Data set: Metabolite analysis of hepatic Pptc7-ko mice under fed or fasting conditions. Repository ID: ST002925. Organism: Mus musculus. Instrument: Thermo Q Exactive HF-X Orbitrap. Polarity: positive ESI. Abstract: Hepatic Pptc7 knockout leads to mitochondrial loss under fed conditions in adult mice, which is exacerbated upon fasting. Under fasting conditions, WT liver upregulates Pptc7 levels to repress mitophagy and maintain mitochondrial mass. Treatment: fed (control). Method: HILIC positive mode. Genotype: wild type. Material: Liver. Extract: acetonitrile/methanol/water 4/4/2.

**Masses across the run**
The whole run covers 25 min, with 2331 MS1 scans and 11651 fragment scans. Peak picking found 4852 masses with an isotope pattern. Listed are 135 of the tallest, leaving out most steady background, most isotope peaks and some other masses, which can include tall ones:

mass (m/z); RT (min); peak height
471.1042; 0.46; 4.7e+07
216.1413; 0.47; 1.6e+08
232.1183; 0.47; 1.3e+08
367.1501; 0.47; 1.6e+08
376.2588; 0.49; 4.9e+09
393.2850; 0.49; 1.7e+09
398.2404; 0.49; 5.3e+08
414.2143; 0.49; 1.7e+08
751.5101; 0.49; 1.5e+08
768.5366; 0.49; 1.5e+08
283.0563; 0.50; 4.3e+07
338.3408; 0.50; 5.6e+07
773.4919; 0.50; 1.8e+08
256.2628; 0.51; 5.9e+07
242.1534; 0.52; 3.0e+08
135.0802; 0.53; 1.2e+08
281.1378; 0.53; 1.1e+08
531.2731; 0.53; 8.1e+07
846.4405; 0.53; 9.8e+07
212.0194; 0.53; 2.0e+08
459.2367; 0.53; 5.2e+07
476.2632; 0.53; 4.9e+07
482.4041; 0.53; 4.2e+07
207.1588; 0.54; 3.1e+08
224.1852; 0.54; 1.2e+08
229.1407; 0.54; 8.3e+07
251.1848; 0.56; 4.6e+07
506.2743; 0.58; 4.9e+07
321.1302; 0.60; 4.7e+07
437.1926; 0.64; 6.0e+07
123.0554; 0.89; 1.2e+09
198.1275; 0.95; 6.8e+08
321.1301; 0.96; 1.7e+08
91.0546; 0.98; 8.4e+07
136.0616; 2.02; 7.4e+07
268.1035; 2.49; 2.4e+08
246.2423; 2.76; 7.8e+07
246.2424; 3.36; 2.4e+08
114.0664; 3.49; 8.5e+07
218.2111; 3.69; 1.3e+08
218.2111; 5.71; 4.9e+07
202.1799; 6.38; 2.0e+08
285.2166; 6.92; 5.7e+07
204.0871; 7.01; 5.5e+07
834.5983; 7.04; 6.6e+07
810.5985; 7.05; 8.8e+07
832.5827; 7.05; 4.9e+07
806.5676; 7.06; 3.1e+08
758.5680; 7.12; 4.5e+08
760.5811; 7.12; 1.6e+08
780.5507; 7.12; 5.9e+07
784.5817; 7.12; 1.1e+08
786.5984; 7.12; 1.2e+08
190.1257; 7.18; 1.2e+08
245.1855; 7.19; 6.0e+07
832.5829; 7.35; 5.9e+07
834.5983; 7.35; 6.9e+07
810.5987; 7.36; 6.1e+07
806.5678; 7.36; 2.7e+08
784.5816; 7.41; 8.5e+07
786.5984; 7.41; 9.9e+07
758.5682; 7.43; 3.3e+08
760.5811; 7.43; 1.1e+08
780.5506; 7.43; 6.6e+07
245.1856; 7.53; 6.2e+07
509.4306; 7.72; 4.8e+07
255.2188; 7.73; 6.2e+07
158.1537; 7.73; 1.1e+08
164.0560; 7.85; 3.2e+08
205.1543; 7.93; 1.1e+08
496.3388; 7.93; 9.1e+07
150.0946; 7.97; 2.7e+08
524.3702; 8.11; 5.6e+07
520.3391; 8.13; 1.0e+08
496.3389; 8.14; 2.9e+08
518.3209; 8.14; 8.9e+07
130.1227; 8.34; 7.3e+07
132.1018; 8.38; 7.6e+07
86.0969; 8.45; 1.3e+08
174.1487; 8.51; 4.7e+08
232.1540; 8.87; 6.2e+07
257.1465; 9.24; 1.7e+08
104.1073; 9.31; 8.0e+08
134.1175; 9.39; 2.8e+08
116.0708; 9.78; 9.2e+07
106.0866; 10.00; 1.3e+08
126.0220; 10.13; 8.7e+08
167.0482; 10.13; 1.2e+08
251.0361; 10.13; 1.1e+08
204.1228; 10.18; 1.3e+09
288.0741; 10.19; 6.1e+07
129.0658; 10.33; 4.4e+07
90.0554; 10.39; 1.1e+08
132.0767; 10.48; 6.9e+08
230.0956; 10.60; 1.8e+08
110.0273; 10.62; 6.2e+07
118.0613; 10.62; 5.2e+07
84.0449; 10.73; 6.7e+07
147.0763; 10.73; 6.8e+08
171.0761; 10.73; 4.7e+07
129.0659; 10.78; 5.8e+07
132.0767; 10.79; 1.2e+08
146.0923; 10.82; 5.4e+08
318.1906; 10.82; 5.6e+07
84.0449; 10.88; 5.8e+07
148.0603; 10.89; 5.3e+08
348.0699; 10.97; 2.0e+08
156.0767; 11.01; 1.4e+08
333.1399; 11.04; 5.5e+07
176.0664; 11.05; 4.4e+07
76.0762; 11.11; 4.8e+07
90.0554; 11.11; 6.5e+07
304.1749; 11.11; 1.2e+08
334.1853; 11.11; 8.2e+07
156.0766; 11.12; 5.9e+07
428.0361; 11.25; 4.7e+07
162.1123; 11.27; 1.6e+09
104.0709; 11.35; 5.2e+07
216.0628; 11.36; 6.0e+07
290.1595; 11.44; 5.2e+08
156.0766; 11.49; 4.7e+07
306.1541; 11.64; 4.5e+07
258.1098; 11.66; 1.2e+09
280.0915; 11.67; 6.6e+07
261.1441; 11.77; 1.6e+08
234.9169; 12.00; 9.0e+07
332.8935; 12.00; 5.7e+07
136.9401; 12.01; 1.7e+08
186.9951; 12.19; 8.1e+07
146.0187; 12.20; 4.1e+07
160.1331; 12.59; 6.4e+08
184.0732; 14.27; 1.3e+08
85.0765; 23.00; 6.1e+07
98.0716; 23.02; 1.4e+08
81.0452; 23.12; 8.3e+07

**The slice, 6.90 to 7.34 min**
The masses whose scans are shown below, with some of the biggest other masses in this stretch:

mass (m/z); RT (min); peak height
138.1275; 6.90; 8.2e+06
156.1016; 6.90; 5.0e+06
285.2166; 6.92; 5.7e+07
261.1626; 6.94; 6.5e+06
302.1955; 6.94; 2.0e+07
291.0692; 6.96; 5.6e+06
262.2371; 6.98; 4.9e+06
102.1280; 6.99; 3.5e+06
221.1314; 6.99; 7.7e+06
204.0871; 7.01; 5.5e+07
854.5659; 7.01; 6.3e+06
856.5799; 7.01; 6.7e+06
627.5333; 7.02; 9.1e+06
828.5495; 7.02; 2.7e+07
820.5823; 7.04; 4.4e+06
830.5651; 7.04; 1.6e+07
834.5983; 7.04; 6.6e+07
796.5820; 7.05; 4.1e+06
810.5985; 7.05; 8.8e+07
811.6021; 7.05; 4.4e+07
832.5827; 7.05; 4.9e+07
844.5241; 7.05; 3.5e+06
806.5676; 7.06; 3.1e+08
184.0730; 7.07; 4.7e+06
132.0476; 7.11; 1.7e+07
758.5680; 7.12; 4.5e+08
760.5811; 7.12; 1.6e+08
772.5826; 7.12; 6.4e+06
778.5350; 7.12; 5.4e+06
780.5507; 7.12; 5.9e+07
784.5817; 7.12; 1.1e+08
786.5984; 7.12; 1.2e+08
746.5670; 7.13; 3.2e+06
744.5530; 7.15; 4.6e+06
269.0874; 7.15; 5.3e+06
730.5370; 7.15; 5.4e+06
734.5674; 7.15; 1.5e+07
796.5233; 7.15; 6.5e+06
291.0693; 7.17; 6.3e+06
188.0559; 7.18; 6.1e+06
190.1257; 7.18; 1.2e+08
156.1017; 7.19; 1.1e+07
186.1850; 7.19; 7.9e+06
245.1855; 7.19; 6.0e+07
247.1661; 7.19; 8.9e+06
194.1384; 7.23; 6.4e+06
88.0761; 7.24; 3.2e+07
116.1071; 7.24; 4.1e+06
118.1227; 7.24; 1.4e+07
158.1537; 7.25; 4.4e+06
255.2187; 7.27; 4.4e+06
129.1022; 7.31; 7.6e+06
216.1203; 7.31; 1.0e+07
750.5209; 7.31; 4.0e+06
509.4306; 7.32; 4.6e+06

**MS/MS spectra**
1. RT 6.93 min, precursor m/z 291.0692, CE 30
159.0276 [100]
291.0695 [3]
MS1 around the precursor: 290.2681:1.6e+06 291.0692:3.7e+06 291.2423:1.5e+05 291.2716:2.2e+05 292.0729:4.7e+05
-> Likely formula C10H12N4O5 ([M+Na]+, ion C10H12N4NaO5+). This scan alone may not settle the call.
Ranked candidates for C10H12N4O5 [M+Na]+:
- Inosine, O=c1nc[nH]c2c1ncn2C1OC(CO)C(O)C1O: 28%
- other: 72%
Peaks:
- 159.0276 C5H4N4NaO+ (C5H8O4 lost)
- 291.0695 C10H12N4NaO5+ (precursor)

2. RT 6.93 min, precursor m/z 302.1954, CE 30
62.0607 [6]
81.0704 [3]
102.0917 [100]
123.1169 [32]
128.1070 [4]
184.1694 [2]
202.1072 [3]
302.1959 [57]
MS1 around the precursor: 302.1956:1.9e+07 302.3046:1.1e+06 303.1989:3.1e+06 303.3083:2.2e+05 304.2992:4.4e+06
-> Tentatively CC1(C)CC(OC(=O)CCC(=O)O)CC(C)(C)N1CCO (C15H27NO5, [M+H]+).
Ranked candidates for C15H27NO5 [M+H]+:
- CC1(C)CC(OC(=O)CCC(=O)O)CC(C)(C)N1CCO: 65%
- CC1(C)CC(O)CC(C)(C)N1CCOC(=O)CCC(=O)O: 5%
- CCON1C(C)(C)CC(OC(=O)CCC(=O)O)CC1(C)C: 4%
- CC(O)N1C(C)(C)CC(OC(=O)CCC(=O)O)CC1(C)C: 3%
- other: 23%
Peaks:
- 62.0607 C2H8NO+
- 102.0917 C5H12NO+
- 123.1169 C9H15+ (C6H13NO5 lost)
- 302.1959 C15H28NO5+ (precursor)

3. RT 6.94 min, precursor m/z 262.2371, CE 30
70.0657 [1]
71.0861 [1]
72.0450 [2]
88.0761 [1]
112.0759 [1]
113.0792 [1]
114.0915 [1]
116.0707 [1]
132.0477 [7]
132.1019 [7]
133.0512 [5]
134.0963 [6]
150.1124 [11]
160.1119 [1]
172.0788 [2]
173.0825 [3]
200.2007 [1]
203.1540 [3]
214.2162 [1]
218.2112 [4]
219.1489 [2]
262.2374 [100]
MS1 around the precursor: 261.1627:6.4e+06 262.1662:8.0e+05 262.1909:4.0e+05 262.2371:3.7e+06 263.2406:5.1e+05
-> Likely tris(2-hydroxyethyl)-octylazanium, CCCCCCCC[N+](CCO)(CCO)CCO (C14H32NO3, [M]+).

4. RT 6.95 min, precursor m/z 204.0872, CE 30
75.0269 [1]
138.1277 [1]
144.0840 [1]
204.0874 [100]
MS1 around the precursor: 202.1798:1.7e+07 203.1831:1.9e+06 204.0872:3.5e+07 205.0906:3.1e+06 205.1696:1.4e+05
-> The ion is C9H18NS2+.
Ranked candidates for C9H17NS2 [M+H]+:
- CC1SC(C)N2CCCCC2S1: 14%
- other: 86%
Peaks:
- 75.0269 C3H7S+ (C6H11NS lost)
- 138.1277 C9H16N+ (H2S2 lost)
- 144.0840 C7H14NS+ (C2H4S lost)
- 204.0874 C9H18NS2+ (precursor)

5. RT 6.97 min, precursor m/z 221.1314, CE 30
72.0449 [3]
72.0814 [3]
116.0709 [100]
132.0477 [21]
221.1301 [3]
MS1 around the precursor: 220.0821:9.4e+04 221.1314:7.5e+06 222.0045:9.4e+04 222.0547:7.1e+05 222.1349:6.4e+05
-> Ion formula probably C9H21N2O2S+.
Peaks:
- 116.0709 C5H10NO2+ (C4H11NS lost)
- 132.0477 C5H10NOS+ (C4H11NO lost)
- 221.1301 C9H21N2O2S+ (precursor)

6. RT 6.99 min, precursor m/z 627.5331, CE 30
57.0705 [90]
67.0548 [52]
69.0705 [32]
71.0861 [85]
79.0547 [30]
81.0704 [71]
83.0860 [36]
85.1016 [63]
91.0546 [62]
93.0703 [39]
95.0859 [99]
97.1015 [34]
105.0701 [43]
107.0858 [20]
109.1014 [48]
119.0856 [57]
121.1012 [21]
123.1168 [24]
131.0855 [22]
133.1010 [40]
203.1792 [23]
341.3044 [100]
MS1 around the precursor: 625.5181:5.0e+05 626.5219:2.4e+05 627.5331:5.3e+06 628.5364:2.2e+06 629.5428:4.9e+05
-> Ion formula probably C41H71O4+.
Peaks:
- 57.0705 C4H9+
- 67.0548 C5H7+
- 69.0705 C5H9+
- 71.0861 C5H11+
- 79.0547 C6H7+
- 81.0704 C6H9+
- 83.0860 C6H11+
- 85.1016 C6H13+
- 91.0546 C7H7+
- 93.0703 C7H9+
- 95.0859 C7H11+
- 97.1015 C7H13+
- 105.0701 C8H9+
- 107.0858 C8H11+
- 109.1014 C8H13+
- 119.0856 C9H11+
- 121.1012 C9H13+
- 123.1168 C9H15+
- 131.0855 C10H11+
- 133.1010 C10H13+
- 203.1792 C15H23+
- 341.3044 C21H41O3+

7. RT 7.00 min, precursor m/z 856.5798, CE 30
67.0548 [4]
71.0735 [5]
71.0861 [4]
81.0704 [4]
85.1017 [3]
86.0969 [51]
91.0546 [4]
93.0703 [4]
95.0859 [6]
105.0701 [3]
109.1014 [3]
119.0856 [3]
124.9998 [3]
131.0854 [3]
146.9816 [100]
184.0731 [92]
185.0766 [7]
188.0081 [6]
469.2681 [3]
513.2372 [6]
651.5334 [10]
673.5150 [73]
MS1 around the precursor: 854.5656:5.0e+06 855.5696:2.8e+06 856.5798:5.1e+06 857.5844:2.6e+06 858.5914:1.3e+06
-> The ion is C48H84NNaO8P+.
Peaks:
- 81.0704 C6H9+
- 86.0969 C5H12N+
- 91.0546 C7H7+
- 95.0859 C7H11+
- 146.9816 C2H5NaO4P+
- 188.0081 C4H8NNaO4P+
- 513.2372 C27H39NaO6P+
- 673.5150 C36H75NaO7P+ (C12H9NO lost)

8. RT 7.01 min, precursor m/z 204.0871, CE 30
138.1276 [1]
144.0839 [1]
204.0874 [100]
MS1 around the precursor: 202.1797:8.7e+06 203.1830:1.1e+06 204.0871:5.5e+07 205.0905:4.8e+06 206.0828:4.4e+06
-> Ion formula probably C9H18NS2+.
Ranked candidates for C9H17NS2 [M+H]+:
- CC1SC(C)N2CCCCC2S1: 25%
- other: 75%
Peaks:
- 138.1276 C9H16N+ (H2S2 lost)
- 144.0839 C7H14NS+ (C2H4S lost)
- 204.0874 C9H18NS2+ (precursor)

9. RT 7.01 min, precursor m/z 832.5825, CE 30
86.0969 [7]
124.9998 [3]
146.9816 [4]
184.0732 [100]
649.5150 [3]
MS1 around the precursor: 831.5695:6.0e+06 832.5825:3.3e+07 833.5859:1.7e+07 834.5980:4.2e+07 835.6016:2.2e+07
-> The ion is C46H84NNaO8P+. Likely class: Glycerophospholipids. Another ion of the same compound would help confirm this.
Peaks:
- 86.0969 C5H12N+
- 146.9816 C2H5NaO4P+

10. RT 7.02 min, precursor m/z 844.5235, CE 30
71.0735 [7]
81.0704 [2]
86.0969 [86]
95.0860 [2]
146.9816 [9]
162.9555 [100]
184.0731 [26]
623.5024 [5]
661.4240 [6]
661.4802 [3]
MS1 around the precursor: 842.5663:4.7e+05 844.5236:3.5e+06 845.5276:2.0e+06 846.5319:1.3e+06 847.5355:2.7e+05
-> Likely the lipid PC 38:6 (C46H80NO8P, [M+K]+). Another ion of the same compound would help confirm this.
Peaks:
- 86.0969 C5H12N+
- 162.9555 C2H5KO4P+

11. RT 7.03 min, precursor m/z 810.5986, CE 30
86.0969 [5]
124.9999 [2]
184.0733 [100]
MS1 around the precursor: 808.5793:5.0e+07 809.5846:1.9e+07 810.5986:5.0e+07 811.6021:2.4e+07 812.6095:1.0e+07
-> [M+H]+ of PC 38:4, C46H84NO8P (rule-based lipid annotation).
Peaks:
- 86.0969 C5H12N+
- 184.0733 C5H15NO4P+

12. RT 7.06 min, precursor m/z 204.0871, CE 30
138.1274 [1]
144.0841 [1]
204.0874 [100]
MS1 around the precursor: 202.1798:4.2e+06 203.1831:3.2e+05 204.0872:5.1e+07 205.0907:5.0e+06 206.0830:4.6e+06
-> Ion formula probably C9H18NS2+.
Ranked candidates for C9H17NS2 [M+H]+:
- CC1SC(C)N2CCCCC2S1: 25%
- other: 75%
Peaks:
- 138.1274 C9H16N+ (H2S2 lost)
- 144.0841 C7H14NS+ (C2H4S lost)
- 204.0874 C9H18NS2+ (precursor)

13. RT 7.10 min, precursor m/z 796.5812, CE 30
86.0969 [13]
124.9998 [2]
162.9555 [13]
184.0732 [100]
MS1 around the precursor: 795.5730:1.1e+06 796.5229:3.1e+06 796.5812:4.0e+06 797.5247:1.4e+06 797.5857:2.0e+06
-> Ion formula probably C45H83NO8P+. Likely class: Glycerophospholipids.
Peaks:
- 86.0969 C5H12N+
- 184.0732 C5H15NO4P+

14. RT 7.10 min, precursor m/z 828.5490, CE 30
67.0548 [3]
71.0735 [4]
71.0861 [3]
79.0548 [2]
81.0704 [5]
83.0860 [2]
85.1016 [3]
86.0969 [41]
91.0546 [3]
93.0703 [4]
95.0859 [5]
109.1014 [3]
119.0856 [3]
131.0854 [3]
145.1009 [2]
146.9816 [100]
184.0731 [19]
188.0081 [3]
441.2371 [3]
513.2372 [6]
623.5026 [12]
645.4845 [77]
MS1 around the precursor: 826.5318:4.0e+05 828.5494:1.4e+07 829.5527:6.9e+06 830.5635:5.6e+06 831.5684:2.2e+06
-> Elutes with scan 10, and the two masses fit one molecule, C46H80NO8P, as [M+K]+ there and [M+Na]+ here. The ion is then C46H80NNaO8P+.
Peaks:
- 81.0704 C6H9+
- 86.0969 C5H12N+
- 95.0859 C7H11+
- 146.9816 C2H5NaO4P+
- 513.2372 C27H39NaO6P+

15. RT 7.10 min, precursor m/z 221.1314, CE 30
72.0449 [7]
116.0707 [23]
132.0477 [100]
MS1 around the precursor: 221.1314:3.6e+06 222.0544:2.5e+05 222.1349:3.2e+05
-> Ion formula probably C9H21N2O2S+.
Peaks:
- 72.0449 C3H6NO+ (C6H15NOS lost)
- 116.0707 C5H10NO2+ (C4H11NS lost)
- 132.0477 C5H10NOS+ (C4H11NO lost)

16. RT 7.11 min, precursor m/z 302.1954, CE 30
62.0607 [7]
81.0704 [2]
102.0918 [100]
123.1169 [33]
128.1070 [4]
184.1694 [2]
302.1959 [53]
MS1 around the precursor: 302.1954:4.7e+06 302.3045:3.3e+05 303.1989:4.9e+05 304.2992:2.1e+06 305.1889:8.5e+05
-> Tentatively CC1(C)CC(OC(=O)CCC(=O)O)CC(C)(C)N1CCO (C15H27NO5, [M+H]+).
Ranked candidates for C15H27NO5 [M+H]+:
- CC1(C)CC(OC(=O)CCC(=O)O)CC(C)(C)N1CCO: 65%
- CC1(C)CC(O)CC(C)(C)N1CCOC(=O)CCC(=O)O: 5%
- CCON1C(C)(C)CC(OC(=O)CCC(=O)O)CC1(C)C: 4%
- CC(O)N1C(C)(C)CC(OC(=O)CCC(=O)O)CC1(C)C: 3%
- other: 23%
Peaks:
- 62.0607 C2H8NO+
- 102.0918 C5H12NO+
- 123.1169 C9H15+ (C6H13NO5 lost)
- 128.1070 C7H14NO+ (C8H14O4 lost)
- 302.1959 C15H28NO5+ (precursor)

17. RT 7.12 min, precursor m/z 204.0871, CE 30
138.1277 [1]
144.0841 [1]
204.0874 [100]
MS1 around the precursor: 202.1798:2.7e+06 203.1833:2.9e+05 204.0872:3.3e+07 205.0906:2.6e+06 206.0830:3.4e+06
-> Ion formula probably C9H18NS2+.
Ranked candidates for C9H17NS2 [M+H]+:
- CC1SC(C)N2CCCCC2S1: 25%
- other: 75%
Peaks:
- 138.1277 C9H16N+ (H2S2 lost)
- 144.0841 C7H14NS+ (C2H4S lost)
- 204.0874 C9H18NS2+ (precursor)

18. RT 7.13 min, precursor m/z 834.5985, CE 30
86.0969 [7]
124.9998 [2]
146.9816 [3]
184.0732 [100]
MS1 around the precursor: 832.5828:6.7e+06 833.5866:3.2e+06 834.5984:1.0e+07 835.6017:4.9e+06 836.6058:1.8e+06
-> Lipid PC 40:6 (C48H84NO8P, [M+H]+); chains and positions are not fixed.
Peaks:
- 86.0969 C5H12N+
- 184.0732 C5H15NO4P+

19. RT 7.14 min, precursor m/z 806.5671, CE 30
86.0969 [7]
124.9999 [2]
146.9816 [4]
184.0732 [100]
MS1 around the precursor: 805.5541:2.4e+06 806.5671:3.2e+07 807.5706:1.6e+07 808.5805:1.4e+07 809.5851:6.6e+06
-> Elutes with scan 10, and the two masses fit one molecule, C46H80NO8P, as [M+K]+ there and [M+H]+ here. Lipid PC 38:6 (C46H80NO8P, [M+H]+); chains and positions are not fixed.
Peaks:
- 86.0969 C5H12N+
- 184.0732 C5H15NO4P+

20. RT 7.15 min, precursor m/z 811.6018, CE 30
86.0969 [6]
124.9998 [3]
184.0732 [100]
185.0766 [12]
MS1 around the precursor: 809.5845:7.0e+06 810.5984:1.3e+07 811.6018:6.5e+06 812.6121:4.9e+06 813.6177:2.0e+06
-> Likely the lipid PC 38:4 (C46H84NO8P, [M+H]+). The selected precursor is its M+1 isotope peak.

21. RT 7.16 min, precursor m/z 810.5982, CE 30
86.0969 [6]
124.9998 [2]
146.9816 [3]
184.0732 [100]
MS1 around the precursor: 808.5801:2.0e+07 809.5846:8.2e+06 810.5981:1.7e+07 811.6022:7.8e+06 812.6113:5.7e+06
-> Likely formula C46H84NO8P ([M+H]+, ion C46H85NO8P+).
Peaks:
- 86.0969 C5H12N+
- 184.0732 C5H15NO4P+

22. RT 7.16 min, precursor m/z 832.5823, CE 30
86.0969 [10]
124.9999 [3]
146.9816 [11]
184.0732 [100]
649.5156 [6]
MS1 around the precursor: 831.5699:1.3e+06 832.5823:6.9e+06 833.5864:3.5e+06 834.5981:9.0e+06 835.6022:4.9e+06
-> Elutes with scan 11, and the two masses fit one molecule, C46H84NO8P, as [M+H]+ there and [M+Na]+ here. From this scan alone: Likely formula C48H82NO8P ([M+H]+, ion C48H83NO8P+). Likely class: Glycerophospholipids.
Peaks:
- 86.0969 C5H12N+
- 184.0732 C5H15NO4P+
- 649.5156 C36H74O7P+ (C12H9NO lost)

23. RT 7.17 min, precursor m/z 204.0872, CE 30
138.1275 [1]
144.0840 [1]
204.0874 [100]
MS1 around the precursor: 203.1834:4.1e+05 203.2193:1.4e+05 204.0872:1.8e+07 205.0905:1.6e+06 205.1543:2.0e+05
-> Ion formula probably C9H18NS2+.
Ranked candidates for C9H17NS2 [M+H]+:
- CC1SC(C)N2CCCCC2S1: 25%
- other: 75%
Peaks:
- 138.1275 C9H16N+ (H2S2 lost)
- 144.0840 C7H14NS+ (C2H4S lost)
- 204.0874 C9H18NS2+ (precursor)

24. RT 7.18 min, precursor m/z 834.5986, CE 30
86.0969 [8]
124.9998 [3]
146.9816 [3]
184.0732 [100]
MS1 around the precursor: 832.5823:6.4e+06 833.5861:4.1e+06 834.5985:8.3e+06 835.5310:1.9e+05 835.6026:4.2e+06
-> Lipid PC 40:6 (C48H84NO8P, [M+H]+); chains and positions are not fixed.
Peaks:
- 86.0969 C5H12N+
- 184.0732 C5H15NO4P+

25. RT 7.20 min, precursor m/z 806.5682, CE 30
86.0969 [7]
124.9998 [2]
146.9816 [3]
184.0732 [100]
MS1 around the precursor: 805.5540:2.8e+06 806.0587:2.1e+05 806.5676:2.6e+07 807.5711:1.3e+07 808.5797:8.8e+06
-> Appears at about the same time as scan 10, and together they fit one molecule, C46H80NO8P, as [M+K]+ there and [M+H]+ here. Lipid PC 38:6 (C46H80NO8P, [M+H]+); chains and positions are not fixed.
Peaks:
- 86.0969 C5H12N+
- 184.0732 C5H15NO4P+

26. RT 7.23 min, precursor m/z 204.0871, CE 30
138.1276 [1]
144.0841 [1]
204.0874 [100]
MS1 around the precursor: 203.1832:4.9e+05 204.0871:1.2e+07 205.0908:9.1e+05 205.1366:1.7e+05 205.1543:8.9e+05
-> Ion formula probably C9H18NS2+.
Ranked candidates for C9H17NS2 [M+H]+:
- CC1SC(C)N2CCCCC2S1: 25%
- other: 75%
Peaks:
- 138.1276 C9H16N+ (H2S2 lost)
- 144.0841 C7H14NS+ (C2H4S lost)
- 204.0874 C9H18NS2+ (precursor)

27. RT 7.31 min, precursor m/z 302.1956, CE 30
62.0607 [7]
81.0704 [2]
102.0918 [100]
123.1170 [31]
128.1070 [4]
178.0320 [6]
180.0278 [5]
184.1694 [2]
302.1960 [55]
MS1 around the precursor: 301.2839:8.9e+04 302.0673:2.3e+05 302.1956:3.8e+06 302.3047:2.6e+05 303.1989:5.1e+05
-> Tentatively CC1(C)CC(OC(=O)CCC(=O)O)CC(C)(C)N1CCO (C15H27NO5, [M+H]+).
Ranked candidates for C15H27NO5 [M+H]+:
- CC1(C)CC(OC(=O)CCC(=O)O)CC(C)(C)N1CCO: 64%
- CC1(C)CC(O)CC(C)(C)N1CCOC(=O)CCC(=O)O: 5%
- CCON1C(C)(C)CC(OC(=O)CCC(=O)O)CC1(C)C: 4%
- CC(O)N1C(C)(C)CC(OC(=O)CCC(=O)O)CC1(C)C: 3%
- other: 24%
Peaks:
- 62.0607 C2H8NO+
- 102.0918 C5H12NO+
- 123.1170 C9H15+ (C6H13NO5 lost)
- 302.1960 C15H28NO5+ (precursor)

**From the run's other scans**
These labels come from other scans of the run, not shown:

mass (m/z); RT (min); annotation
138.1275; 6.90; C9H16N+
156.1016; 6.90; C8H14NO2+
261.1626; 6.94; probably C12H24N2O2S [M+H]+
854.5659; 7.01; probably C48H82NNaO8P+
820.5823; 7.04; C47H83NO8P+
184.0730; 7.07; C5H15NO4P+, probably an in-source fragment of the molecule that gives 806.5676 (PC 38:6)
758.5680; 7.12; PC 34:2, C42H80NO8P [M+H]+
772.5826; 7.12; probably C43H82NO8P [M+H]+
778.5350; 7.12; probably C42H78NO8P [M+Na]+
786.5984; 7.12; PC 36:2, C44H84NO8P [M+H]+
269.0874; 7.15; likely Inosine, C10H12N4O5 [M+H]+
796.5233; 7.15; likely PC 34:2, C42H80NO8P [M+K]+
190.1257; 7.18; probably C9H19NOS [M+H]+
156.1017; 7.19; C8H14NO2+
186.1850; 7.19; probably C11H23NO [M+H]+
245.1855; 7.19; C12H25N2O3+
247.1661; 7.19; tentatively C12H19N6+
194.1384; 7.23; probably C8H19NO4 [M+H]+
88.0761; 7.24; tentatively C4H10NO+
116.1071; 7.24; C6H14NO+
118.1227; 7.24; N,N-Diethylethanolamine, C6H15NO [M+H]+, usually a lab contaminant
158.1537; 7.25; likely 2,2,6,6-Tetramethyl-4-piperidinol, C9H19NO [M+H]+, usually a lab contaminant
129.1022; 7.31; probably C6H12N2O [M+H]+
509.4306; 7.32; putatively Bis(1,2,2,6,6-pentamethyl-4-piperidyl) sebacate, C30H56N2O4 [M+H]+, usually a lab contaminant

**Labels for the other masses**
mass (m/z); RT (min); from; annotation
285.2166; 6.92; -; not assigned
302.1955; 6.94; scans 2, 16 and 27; tentatively CC1(C)CC(OC(=O)CCC(=O)O)CC(C)(C)N1CCO, C15H27NO5 [M+H]+, usually a lab contaminant
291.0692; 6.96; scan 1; probably C10H12N4O5 [M+Na]+
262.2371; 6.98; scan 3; likely tris(2-hydroxyethyl)-octylazanium, C14H32NO3 [M]+, usually a lab contaminant
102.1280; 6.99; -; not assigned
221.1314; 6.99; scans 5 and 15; tentatively C9H21N2O2S+
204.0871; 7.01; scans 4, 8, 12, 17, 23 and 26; C9H18NS2+
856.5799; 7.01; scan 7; C48H84NNaO8P+
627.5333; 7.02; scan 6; tentatively C41H71O4+
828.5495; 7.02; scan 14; probably C46H80NO8P [M+Na]+
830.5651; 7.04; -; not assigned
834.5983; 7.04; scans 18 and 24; PC 40:6, C48H84NO8P [M+H]+
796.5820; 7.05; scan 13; tentatively C45H83NO8P+
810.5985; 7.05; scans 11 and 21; PC 38:4, C46H84NO8P [M+H]+
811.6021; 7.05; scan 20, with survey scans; probably an isotope peak of 810.5985
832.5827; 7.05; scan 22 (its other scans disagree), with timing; probably C48H82NO8P [M+H]+, though it may just be [M+Na]+ of the molecule that gives 810.5985 (PC 38:4)
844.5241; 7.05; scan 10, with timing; probably [M+K]+ of the molecule that gives 806.5676 (PC 38:6)
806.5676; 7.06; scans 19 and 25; PC 38:6, C46H80NO8P [M+H]+
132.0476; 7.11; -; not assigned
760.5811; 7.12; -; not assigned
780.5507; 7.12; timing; probably [M+Na]+ of the molecule that gives 758.5680 (PC 34:2)
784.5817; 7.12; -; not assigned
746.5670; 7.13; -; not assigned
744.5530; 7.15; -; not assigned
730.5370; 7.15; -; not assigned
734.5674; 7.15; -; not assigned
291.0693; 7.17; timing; probably [M+Na]+ of the molecule that gives 269.0874 (likely Inosine)
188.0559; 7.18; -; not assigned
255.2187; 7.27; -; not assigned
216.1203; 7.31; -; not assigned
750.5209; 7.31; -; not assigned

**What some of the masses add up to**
- At 7.06 min, 3 masses probably come from one molecule, PC 38:6 (C46H80NO8P): 806.5676 [M+H]+, 844.5241 [M+K]+ and 184.0730 fragment.
- At 7.12 min, 2 masses probably come from one molecule, PC 34:2 (C42H80NO8P): 758.5680 [M+H]+ and 780.5507 [M+Na]+.
- At 7.15 min, 2 masses probably come from one molecule, likely Inosine (C10H12N4O5): 269.0874 [M+H]+ and 291.0693 [M+Na]+.